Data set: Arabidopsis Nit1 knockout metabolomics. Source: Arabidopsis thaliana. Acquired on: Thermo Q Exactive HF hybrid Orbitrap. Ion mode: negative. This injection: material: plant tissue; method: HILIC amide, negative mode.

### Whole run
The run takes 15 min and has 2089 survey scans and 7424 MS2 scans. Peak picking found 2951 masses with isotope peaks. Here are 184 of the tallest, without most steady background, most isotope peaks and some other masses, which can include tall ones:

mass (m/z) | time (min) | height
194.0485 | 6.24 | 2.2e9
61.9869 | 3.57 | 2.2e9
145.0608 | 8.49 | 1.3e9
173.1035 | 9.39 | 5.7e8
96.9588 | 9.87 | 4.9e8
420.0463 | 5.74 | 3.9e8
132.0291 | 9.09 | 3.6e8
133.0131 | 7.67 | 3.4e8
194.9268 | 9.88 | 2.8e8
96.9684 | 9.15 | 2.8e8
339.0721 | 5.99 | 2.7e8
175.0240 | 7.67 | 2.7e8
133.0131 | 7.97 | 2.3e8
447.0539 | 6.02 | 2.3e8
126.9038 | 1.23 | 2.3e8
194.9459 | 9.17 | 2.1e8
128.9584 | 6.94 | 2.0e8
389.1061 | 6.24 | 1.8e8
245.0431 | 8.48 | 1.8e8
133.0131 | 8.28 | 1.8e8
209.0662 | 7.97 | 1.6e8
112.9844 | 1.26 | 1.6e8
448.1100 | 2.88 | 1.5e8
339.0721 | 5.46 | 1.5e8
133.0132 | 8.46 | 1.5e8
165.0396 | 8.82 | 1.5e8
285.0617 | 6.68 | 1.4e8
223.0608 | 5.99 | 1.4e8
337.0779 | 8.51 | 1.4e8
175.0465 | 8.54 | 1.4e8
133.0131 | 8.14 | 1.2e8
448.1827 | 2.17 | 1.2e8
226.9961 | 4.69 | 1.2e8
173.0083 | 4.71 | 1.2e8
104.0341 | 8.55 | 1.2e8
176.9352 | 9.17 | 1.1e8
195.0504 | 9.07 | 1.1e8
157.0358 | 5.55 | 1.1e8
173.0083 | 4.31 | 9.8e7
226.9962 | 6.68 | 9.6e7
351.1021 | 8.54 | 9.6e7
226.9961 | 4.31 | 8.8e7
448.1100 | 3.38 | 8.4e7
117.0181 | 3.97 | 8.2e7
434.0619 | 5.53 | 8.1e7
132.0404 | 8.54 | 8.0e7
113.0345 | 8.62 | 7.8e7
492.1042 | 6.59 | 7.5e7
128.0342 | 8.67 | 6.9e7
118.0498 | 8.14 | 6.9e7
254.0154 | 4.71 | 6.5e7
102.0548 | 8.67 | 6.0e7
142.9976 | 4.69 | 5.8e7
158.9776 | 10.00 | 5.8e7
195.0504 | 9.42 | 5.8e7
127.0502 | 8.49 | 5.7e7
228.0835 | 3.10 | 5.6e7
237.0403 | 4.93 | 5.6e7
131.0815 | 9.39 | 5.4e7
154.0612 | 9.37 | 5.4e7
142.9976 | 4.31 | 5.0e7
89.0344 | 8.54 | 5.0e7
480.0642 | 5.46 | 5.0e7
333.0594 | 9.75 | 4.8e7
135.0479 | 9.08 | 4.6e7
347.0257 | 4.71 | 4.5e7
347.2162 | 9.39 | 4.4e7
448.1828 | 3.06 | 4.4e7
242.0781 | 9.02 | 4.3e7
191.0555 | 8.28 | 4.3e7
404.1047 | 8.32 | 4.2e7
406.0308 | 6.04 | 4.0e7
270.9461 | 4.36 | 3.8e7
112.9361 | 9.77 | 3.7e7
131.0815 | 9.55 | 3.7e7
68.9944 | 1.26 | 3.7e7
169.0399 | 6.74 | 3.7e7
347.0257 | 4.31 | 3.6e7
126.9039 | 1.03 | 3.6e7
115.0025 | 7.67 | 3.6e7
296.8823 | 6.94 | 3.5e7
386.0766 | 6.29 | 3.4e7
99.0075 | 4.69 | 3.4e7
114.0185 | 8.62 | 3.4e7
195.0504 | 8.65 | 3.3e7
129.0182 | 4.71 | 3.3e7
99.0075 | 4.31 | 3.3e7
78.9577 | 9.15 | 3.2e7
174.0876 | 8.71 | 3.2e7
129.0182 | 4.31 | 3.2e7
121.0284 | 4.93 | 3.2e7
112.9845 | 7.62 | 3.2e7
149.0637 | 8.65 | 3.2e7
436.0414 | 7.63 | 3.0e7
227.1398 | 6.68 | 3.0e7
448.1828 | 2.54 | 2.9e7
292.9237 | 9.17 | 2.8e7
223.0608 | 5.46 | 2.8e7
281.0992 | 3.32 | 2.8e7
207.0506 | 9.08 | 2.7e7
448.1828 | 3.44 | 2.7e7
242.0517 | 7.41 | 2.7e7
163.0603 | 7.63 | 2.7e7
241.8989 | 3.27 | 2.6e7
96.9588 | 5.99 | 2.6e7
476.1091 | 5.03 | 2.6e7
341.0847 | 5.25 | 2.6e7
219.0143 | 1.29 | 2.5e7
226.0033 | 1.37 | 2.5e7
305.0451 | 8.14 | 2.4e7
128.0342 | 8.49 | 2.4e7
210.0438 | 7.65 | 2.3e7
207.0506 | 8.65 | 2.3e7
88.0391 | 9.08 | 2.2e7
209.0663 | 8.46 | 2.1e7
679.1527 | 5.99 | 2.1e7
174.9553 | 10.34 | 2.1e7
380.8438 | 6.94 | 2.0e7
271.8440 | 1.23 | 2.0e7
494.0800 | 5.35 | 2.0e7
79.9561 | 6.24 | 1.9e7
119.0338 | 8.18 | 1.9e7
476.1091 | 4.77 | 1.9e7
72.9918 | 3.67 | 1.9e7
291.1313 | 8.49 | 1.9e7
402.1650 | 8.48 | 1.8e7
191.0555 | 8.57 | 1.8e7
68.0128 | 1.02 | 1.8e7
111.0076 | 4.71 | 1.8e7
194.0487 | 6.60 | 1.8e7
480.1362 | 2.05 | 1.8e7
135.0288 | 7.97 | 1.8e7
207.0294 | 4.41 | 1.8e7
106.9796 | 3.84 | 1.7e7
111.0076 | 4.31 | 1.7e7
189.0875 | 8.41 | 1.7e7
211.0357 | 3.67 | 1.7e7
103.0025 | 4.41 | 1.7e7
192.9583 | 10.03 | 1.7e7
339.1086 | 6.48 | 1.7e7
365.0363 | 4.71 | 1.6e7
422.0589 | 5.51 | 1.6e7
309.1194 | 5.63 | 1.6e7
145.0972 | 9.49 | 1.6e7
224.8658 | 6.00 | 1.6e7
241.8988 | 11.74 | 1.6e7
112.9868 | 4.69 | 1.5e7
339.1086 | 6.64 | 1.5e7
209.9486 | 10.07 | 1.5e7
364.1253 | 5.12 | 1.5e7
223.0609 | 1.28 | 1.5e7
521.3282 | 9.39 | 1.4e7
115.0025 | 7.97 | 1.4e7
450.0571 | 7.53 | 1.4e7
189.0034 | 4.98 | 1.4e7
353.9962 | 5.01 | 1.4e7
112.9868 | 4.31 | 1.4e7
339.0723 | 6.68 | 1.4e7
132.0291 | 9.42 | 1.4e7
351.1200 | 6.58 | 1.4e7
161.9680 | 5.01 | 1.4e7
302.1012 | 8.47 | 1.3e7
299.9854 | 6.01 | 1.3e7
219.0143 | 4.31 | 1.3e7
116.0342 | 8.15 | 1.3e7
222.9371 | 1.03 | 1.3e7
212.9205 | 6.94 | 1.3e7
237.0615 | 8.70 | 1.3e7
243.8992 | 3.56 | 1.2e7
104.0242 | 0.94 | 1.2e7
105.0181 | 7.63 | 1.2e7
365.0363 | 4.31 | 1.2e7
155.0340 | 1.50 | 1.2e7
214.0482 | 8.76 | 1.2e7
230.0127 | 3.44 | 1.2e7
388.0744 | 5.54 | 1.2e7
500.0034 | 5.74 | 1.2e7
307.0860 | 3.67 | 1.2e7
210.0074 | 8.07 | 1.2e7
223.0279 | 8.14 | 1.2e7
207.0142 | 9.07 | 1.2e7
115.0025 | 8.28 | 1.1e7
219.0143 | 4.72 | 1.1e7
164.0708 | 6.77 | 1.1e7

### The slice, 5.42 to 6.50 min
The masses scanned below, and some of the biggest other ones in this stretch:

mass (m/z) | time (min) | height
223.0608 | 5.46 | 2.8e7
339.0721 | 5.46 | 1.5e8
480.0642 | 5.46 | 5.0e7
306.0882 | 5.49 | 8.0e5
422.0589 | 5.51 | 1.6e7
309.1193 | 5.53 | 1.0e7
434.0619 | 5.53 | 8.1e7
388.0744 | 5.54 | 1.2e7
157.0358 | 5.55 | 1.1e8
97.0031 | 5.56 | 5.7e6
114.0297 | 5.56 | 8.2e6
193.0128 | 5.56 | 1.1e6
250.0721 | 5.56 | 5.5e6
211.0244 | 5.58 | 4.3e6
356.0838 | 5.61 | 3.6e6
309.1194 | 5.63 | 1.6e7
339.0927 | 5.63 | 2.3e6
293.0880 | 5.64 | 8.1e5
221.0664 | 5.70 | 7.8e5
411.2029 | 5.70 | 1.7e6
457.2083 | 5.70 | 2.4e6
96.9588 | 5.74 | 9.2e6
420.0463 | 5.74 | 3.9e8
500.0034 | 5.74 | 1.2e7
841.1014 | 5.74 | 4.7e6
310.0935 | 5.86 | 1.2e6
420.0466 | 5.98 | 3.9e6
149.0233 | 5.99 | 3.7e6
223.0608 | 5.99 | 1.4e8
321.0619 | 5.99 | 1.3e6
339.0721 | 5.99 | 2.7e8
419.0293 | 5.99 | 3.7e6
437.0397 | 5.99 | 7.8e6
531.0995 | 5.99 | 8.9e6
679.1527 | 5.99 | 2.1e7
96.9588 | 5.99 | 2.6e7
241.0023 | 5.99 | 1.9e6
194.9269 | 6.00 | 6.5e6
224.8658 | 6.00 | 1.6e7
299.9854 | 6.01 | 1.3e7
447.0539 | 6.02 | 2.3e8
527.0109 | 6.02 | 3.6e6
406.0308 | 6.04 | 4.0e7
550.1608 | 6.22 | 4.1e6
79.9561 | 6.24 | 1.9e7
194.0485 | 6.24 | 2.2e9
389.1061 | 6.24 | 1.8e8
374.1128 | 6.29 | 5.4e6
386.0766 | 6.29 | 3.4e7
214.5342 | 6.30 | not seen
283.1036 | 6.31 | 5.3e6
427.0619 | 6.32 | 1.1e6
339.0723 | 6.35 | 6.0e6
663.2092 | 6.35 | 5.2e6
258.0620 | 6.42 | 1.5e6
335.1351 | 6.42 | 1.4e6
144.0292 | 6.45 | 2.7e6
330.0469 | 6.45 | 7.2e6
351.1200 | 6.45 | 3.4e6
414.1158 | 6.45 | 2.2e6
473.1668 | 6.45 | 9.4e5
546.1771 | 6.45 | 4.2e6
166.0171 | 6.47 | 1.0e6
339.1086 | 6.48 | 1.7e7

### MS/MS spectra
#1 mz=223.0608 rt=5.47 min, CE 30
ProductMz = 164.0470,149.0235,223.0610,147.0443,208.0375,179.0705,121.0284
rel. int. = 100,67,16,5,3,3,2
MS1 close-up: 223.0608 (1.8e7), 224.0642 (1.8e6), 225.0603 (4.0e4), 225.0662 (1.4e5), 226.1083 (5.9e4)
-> The ion is C11H11O5-. Likely class: Cinnamic acids and derivatives.
Assigned peaks:
m/z 147.0443 C9H7O2- (loss of C2H4O3)
m/z 149.0235 C8H5O3- (loss of C3H6O2)
m/z 164.0470 C9H8O3-•
m/z 223.0610 precursor

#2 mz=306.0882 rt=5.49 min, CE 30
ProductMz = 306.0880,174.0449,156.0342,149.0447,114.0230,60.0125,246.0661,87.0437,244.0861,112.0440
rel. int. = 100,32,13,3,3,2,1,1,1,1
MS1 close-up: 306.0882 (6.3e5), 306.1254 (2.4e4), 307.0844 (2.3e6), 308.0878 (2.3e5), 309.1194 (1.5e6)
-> Candidate ion formulas, none certain: C8H22NO7P2-, score 0.09. Precursor loses C5H8O4 to 174.0449.

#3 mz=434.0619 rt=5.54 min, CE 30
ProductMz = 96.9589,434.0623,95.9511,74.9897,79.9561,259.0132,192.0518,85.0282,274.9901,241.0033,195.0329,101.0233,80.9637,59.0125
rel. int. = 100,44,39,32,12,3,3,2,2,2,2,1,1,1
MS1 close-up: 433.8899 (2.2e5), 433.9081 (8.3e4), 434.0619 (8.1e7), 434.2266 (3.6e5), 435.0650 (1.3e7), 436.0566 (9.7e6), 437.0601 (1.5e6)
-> The ion is C13H24NO9S3-. Likely class: Organooxygen compounds.
Assigned peaks:
m/z 74.9897 C2H3OS-
m/z 96.9589 HO4S-
m/z 434.0623 precursor

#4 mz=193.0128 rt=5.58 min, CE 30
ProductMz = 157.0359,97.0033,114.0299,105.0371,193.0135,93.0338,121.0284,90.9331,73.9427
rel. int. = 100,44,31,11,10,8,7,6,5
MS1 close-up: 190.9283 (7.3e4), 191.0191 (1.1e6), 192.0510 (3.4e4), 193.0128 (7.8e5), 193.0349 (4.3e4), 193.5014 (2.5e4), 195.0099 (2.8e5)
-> Ion formula probably C9H5O5-. Another ion of the same compound would help confirm this. Some main peaks are unassigned, so the spectrum may be mixed.

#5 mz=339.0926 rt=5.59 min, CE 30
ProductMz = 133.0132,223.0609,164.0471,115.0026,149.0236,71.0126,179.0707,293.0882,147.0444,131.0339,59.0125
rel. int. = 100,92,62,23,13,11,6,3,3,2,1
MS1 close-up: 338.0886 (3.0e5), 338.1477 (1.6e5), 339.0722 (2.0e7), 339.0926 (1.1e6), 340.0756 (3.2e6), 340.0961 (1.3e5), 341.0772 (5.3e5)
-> The ion is C12H19O11-. Another ion of the same compound would help confirm this.
Assigned peaks:
m/z 71.0126 C3H3O2-
m/z 115.0026 C4H3O4-
m/z 133.0132 C4H5O5-
m/z 149.0236 C8H5O3-
m/z 164.0471 C9H8O3-•
m/z 179.0707 C10H11O3-

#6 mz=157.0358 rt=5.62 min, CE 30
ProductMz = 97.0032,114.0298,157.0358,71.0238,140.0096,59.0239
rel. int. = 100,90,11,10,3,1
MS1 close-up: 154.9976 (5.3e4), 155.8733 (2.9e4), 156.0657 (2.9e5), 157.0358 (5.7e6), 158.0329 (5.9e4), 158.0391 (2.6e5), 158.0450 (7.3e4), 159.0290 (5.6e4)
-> C4H6N4O3, seen as [M-H]-. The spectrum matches Allantoin, N=C(O)NC1N=C(O)N=C1O (MSI level 2). Could also be allantonin (NC(=O)Nc1[nH]c(=O)[nH]c1O). Class: Organoheterocyclic compounds > Azoles.
Assigned peaks:
m/z 71.0238 C2H3N2O- (loss of C2H2N2O2)
m/z 97.0032 C3HN2O2- (loss of CH4N2O)
m/z 114.0298 C3H4N3O2- (loss of HNCO)
m/z 140.0096 C4H2N3O3- (loss of NH3)
m/z 157.0358 precursor

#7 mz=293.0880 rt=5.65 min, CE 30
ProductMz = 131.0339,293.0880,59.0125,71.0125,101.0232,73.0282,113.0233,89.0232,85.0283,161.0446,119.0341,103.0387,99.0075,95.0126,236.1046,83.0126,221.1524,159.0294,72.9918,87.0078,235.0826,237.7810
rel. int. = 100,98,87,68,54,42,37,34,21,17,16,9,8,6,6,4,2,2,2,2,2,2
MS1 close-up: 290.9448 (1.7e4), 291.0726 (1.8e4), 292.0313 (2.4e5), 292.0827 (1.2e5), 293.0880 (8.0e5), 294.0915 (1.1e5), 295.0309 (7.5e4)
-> Comes out with scan 5, and together they fit one molecule, C11H18O9, as [M+HCOO]- there and [M-H]- here. The ion is then C11H17O9-.
Assigned peaks:
m/z 59.0125 C2H3O2-
m/z 71.0125 C3H3O2-
m/z 89.0232 C3H5O3-
m/z 95.0126 C5H3O2-
m/z 101.0232 C4H5O3-
m/z 113.0233 C5H5O3-
m/z 131.0339 C5H7O4-
m/z 293.0880 precursor

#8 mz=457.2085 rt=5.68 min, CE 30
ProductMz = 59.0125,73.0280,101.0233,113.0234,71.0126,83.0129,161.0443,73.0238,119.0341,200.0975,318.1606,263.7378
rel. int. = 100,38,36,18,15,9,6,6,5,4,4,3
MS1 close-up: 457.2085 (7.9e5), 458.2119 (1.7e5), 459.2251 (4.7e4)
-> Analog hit: a known compound | CC(=CCC(COC1OC(CO)C(O)C(O)C1O)C(C)C(=O)O)CC1CC(C)C(=O)O1 | [M-H]- | delta +12.0000 | +C. 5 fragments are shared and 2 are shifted. So [M-H]- of C22H34O10. Treat the relationship as a lead only.
Assigned peaks:
m/z 59.0125 C2H3O2-
m/z 71.0126 C3H3O2-
m/z 73.0280 C3H5O2-
m/z 83.0129 C4H3O2-
m/z 101.0233 C4H5O3-
m/z 113.0234 C5H5O3-
m/z 119.0341 C4H7O4-

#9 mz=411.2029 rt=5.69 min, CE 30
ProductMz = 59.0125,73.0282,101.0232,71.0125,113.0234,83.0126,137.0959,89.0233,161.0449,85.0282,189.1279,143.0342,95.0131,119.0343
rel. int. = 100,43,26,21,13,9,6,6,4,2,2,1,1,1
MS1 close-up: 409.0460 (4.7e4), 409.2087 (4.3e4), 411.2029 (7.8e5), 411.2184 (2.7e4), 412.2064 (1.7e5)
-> Likely formula C21H32O8 ([M-H]-, ion C21H31O8-).
Chance of each structure for C21H32O8 [M-H]-:
CC(=O)OCC1OC(OC(C)C=CC2C(C)=CC(=O)CC2(C)C)C(O)C(O)C1O (0.29)
CC(=O)OC1C(OC(C)C=CC2C(C)=CC(=O)CC2(C)C)OC(CO)C(O)C1O (in silico) (0.03)
other (0.68)
Assigned peaks:
m/z 59.0125 C2H3O2-
m/z 71.0125 C3H3O2-
m/z 73.0282 C3H5O2-
m/z 83.0126 C4H3O2-
m/z 89.0233 C3H5O3-
m/z 101.0232 C4H5O3-
m/z 113.0234 C5H5O3-
m/z 137.0959 C9H13O-

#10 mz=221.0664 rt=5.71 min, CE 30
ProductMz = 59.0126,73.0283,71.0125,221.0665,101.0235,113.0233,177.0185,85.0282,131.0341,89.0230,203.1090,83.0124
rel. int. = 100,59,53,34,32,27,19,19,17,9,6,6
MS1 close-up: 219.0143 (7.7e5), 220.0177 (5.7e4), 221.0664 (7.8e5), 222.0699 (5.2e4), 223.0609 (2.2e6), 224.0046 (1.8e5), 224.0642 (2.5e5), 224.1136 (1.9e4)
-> The ion is C8H13O7-.
Assigned peaks:
m/z 59.0126 C2H3O2-
m/z 71.0125 C3H3O2-
m/z 73.0283 C3H5O2-
m/z 83.0124 C4H3O2-
m/z 85.0282 C4H5O2-
m/z 89.0230 C3H5O3-
m/z 101.0235 C4H5O3-
m/z 113.0233 C5H5O3-
m/z 131.0341 C5H7O4- (loss of C3H6O3)
m/z 221.0665 precursor

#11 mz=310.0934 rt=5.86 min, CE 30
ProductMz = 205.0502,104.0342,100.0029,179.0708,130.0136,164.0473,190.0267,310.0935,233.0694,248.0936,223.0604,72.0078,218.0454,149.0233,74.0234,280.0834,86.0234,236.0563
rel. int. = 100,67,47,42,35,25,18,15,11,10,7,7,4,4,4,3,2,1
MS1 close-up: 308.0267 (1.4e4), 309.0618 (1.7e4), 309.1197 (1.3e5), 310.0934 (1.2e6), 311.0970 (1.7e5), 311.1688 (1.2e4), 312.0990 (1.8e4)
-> The ion is C14H16NO7-. Likely class: Carboxylic acids and derivatives.
Assigned peaks:
m/z 72.0078 C2H2NO2-
m/z 100.0029 C3H2NO3-
m/z 104.0342 C3H6NO3-
m/z 130.0136 C4H4NO4-
m/z 164.0473 C9H8O3-•
m/z 179.0708 C10H11O3-
m/z 205.0502 C11H9O4-
m/z 218.0454 C11H8NO4- (loss of C3H8O3)
m/z 223.0604 C11H11O5- (loss of C3H5NO2)
m/z 310.0935 precursor

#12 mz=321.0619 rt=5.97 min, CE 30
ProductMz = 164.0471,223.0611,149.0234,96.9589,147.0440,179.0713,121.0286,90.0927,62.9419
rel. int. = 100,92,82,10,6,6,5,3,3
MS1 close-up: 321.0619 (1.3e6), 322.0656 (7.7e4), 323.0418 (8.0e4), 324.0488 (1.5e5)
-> Likely formula C15H14O8 ([M-H]-, ion C15H13O8-). Likely class: Cinnamic acids and derivatives.
Chance of each structure:
Sinapoyl malate, COc1cc(C=CC(=O)OC(CC(=O)O)C(=O)O)cc(OC)c1O as [M-H-H2O]- (0.15)
COc1cc(C=CC(=O)O)cc(OC)c1OC(=O)C=CC(=O)O as [M-H]- (in silico) (0.15)
other (0.70)
Assigned peaks:
m/z 121.0286 C7H5O2-
m/z 147.0440 C9H7O2-
m/z 149.0234 C8H5O3-
m/z 164.0471 C9H8O3-•

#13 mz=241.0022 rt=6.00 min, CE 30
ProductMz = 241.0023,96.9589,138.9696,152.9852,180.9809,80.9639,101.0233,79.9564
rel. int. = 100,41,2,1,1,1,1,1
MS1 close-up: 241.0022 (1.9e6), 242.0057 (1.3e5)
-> Candidate ion formulas, none certain: C6H9O8S-, score 0.86. If right, neutral C6H10O8S, [M-H]-. Under C6H9O8S-: peaks explained: 138.9696 C2H3O5S-, 96.9589 HO4S-.

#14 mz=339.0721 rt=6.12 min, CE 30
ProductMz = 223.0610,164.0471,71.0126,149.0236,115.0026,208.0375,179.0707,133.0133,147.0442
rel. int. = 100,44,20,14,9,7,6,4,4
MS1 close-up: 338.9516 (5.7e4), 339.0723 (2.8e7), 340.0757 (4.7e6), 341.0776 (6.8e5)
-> Level 2: Sinapoyl malate | C15H16O9 | [M-H]- | COc1cc(C=CC(=O)OC(CC(=O)O)C(=O)O)cc(OC)c1O. (Phenylpropanoids and polyketides / Cinnamic acids and derivatives).
Assigned peaks:
m/z 71.0126 C3H3O2-
m/z 115.0026 C4H3O4- from *C(CC(=O)O)C(=O)O
m/z 133.0133 C4H5O5- from *OC(CC(=O)O)C(=O)O
m/z 147.0442 C9H7O2-
m/z 149.0236 C8H5O3-
m/z 164.0471 C9H8O3-•
m/z 179.0707 C10H11O3- from *C=Cc1cc(OC)c(O)c(OC)c1

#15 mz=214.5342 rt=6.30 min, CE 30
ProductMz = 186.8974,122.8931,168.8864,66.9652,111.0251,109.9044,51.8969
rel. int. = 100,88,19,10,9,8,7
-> Likely inorganic or metal-containing ion.

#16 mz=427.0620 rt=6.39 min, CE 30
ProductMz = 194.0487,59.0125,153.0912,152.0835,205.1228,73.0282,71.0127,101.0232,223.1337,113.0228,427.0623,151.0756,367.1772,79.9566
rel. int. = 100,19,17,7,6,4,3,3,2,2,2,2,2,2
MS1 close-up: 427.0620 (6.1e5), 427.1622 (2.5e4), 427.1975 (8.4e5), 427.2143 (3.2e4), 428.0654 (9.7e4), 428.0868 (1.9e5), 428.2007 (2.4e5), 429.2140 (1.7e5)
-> Candidate ion formulas, none certain: C17H19N2O7S2-, score 0.11. Small ions: 59.0125 C2H3O2-. The spectrum may be mixed.

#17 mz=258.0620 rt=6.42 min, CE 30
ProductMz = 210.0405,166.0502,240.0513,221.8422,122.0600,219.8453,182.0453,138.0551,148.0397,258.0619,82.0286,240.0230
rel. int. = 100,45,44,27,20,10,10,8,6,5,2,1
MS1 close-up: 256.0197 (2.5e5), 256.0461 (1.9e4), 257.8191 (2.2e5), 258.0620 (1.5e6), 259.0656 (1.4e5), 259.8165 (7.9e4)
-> Ion formula probably C10H12NO7-.

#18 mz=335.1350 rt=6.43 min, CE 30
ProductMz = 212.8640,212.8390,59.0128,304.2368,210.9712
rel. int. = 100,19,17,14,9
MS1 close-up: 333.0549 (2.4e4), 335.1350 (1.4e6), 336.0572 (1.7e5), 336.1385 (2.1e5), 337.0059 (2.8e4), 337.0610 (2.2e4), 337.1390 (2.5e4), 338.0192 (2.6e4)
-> The ion is C14H23O9-. A better scan would help confirm this. Some main peaks are unassigned, so the spectrum may be mixed.

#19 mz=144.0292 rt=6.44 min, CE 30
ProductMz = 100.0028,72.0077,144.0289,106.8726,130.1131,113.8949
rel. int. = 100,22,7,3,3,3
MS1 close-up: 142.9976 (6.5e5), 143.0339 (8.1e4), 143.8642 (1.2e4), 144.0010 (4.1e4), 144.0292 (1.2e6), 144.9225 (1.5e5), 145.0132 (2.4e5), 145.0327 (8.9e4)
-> Likely formula C5H7NO4 ([M-H]-, ion C5H6NO4-). A better scan would help confirm this.
Assigned peaks:
m/z 72.0077 C2H2NO2- (loss of C3H4O2)
m/z 100.0028 C3H2NO3- (loss of C2H4O)
m/z 144.0289 precursor

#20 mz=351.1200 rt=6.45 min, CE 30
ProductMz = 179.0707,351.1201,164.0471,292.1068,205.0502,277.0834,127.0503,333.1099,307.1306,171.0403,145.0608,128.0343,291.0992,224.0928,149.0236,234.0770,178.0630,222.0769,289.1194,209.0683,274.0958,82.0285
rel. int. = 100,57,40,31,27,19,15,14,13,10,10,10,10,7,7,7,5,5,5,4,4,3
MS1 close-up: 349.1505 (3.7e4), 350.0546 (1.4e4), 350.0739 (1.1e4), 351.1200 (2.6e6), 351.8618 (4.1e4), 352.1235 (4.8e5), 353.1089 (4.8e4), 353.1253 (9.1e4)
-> Small ions: 128.0343 C5H6NO3-.

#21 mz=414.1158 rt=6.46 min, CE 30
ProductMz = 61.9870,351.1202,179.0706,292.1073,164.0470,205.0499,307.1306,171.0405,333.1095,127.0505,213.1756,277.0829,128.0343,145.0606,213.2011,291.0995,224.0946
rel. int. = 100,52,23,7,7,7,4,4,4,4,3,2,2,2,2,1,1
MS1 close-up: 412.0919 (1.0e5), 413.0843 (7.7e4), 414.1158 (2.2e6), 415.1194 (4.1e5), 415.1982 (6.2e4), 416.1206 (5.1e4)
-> Candidate ion formulas, none certain: C17H24N3O5S2-, score 0.20.

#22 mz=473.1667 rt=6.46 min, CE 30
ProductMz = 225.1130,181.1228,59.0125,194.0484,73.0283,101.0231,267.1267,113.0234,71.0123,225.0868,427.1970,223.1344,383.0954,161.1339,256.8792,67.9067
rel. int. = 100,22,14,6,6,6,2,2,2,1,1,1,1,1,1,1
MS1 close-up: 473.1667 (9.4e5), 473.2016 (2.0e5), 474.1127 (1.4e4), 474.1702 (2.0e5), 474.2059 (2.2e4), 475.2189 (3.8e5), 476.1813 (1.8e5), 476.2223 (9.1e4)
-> Ion formula probably C21H29O12-. Another ion of the same compound would help confirm this.

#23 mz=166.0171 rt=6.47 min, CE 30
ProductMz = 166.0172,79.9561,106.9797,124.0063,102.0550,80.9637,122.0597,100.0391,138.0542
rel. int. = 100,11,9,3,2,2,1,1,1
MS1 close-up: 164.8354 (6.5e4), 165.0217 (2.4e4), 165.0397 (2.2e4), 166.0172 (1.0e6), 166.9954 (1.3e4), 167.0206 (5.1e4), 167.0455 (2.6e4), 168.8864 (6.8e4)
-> Likely N-Acetyltaurine, CC(=O)NCCS(=O)(=O)O (C4H9NO4S, [M-H]-). Likely class: Organic sulfonic acids and derivatives.
Chance of each structure for C4H9NO4S [M-H]-:
N-Acetyltaurine, CC(=O)NCCS(=O)(=O)O (0.75)
other (0.25)
Assigned peaks:
m/z 80.9637 HO3S- (loss of C4H7NO)
m/z 100.0391 C4H6NO2- (loss of H2O2S)
m/z 102.0550 C4H8NO2- (loss of O2S)
m/z 106.9797 C2H3O3S- (loss of C2H5NO)
m/z 124.0063 C2H6NO3S- taurine
m/z 166.0172 precursor

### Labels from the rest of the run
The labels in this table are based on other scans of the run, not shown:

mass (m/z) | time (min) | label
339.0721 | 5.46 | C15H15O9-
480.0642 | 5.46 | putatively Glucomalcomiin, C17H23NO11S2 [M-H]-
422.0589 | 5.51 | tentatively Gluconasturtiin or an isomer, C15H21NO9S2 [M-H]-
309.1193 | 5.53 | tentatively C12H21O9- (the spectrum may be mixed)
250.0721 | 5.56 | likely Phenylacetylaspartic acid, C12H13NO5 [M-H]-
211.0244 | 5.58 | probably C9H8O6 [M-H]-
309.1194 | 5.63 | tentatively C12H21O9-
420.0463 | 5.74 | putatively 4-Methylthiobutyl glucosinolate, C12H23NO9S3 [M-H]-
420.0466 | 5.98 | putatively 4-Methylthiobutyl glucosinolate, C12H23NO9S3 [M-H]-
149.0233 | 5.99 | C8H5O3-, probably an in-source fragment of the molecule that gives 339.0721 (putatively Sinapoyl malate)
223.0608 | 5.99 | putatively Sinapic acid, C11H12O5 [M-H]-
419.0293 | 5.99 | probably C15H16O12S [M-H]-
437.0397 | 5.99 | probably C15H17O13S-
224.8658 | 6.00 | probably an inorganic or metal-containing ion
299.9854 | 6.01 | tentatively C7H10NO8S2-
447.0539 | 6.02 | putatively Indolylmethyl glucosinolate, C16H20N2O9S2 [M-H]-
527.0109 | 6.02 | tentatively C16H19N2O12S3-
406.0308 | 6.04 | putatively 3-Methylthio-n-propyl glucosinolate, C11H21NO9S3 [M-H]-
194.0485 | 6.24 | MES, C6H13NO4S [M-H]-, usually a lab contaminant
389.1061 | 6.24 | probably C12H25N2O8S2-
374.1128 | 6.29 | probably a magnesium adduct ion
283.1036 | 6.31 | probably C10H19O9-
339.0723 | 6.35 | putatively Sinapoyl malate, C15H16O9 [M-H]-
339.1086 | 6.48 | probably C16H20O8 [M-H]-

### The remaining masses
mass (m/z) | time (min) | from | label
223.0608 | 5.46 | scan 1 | C11H11O5-
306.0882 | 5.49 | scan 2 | not assigned
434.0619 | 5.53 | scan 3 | C13H24NO9S3-
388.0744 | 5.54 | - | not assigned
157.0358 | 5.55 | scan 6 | putatively Allantoin or an isomer, C4H6N4O3 [M-H]-
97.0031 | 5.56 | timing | probably an in-source fragment of the molecule that gives 157.0358 (putatively Allantoin or an isomer)
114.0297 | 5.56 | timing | probably an in-source fragment of the molecule that gives 157.0358 (putatively Allantoin or an isomer)
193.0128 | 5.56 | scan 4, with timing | tentatively C9H5O5- (the spectrum may be mixed), though it may just be [M+Cl]- of the molecule that gives 157.0358 (putatively Allantoin or an isomer)
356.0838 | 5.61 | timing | probably [M+NO3]- of the molecule that gives 339.0927 (C11H18O9)
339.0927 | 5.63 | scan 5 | probably C12H19O11-, which with 293.0880 and 356.0838 fits [M+HCOO]- of C11H18O9
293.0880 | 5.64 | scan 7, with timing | probably [M-H]- of the molecule that gives 339.0927 (C11H18O9)
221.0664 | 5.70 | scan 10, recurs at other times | C8H13O7- (perhaps background, or a peak's tail)
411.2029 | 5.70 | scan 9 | probably C21H32O8 [M-H]-
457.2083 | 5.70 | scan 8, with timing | probably [M+HCOO]- of the molecule that gives 411.2029 (C21H32O8)
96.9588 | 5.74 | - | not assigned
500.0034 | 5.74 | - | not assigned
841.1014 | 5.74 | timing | probably [2M-H]- of the molecule that gives 420.0463 (putatively 4-Methylthiobutyl glucosinolate)
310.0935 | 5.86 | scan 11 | C14H16NO7-
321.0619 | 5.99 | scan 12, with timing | probably [M-H-H2O]- of the molecule that gives 339.0721 (putatively Sinapoyl malate)
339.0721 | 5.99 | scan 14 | putatively Sinapoyl malate, C15H16O9 [M-H]-
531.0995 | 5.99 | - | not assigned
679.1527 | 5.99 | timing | probably [2M-H]- of the molecule that gives 339.0721 (putatively Sinapoyl malate)
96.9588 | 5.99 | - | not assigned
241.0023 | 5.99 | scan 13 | not assigned
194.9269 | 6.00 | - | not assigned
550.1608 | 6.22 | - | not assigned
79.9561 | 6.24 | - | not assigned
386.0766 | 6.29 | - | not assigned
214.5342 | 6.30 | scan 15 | probably an inorganic or metal-containing ion (not in the survey scan, so doubtful)
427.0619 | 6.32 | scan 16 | not assigned
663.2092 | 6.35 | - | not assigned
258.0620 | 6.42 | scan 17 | tentatively C10H12NO7-
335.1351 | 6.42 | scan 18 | probably C14H23O9- (the spectrum may be mixed)
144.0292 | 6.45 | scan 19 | probably C5H7NO4 [M-H]-
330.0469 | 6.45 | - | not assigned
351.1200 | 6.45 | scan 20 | not assigned
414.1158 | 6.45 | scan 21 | not assigned
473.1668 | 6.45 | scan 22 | tentatively C21H29O12-
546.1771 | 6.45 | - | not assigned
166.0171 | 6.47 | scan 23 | likely N-Acetyltaurine, C4H9NO4S [M-H]-

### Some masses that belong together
- At 5.55 min, 3 masses probably come from one molecule, putatively Allantoin or an isomer (C4H6N4O3): 157.0358 [M-H]-, 97.0031 fragment and 114.0297 fragment.
- At 5.63 min, 3 masses probably come from one molecule, C11H18O9: 339.0927 [M+HCOO]-, 293.0880 [M-H]- and 356.0838 [M+NO3]-.
- At 5.70 min, 2 masses probably come from one molecule, C21H32O8: 411.2029 [M-H]- and 457.2083 [M+HCOO]-.
- At 5.74 min, 2 masses probably come from one molecule, putatively 4-Methylthiobutyl glucosinolate (C12H23NO9S3): 420.0463 [M-H]- and 841.1014 [2M-H]-.
- At 5.99 min, 4 masses probably come from one molecule, putatively Sinapoyl malate (C15H16O9): 339.0721 [M-H]-, 321.0619 [M-H-H2O]-, 679.1527 [2M-H]- and 149.0233 fragment.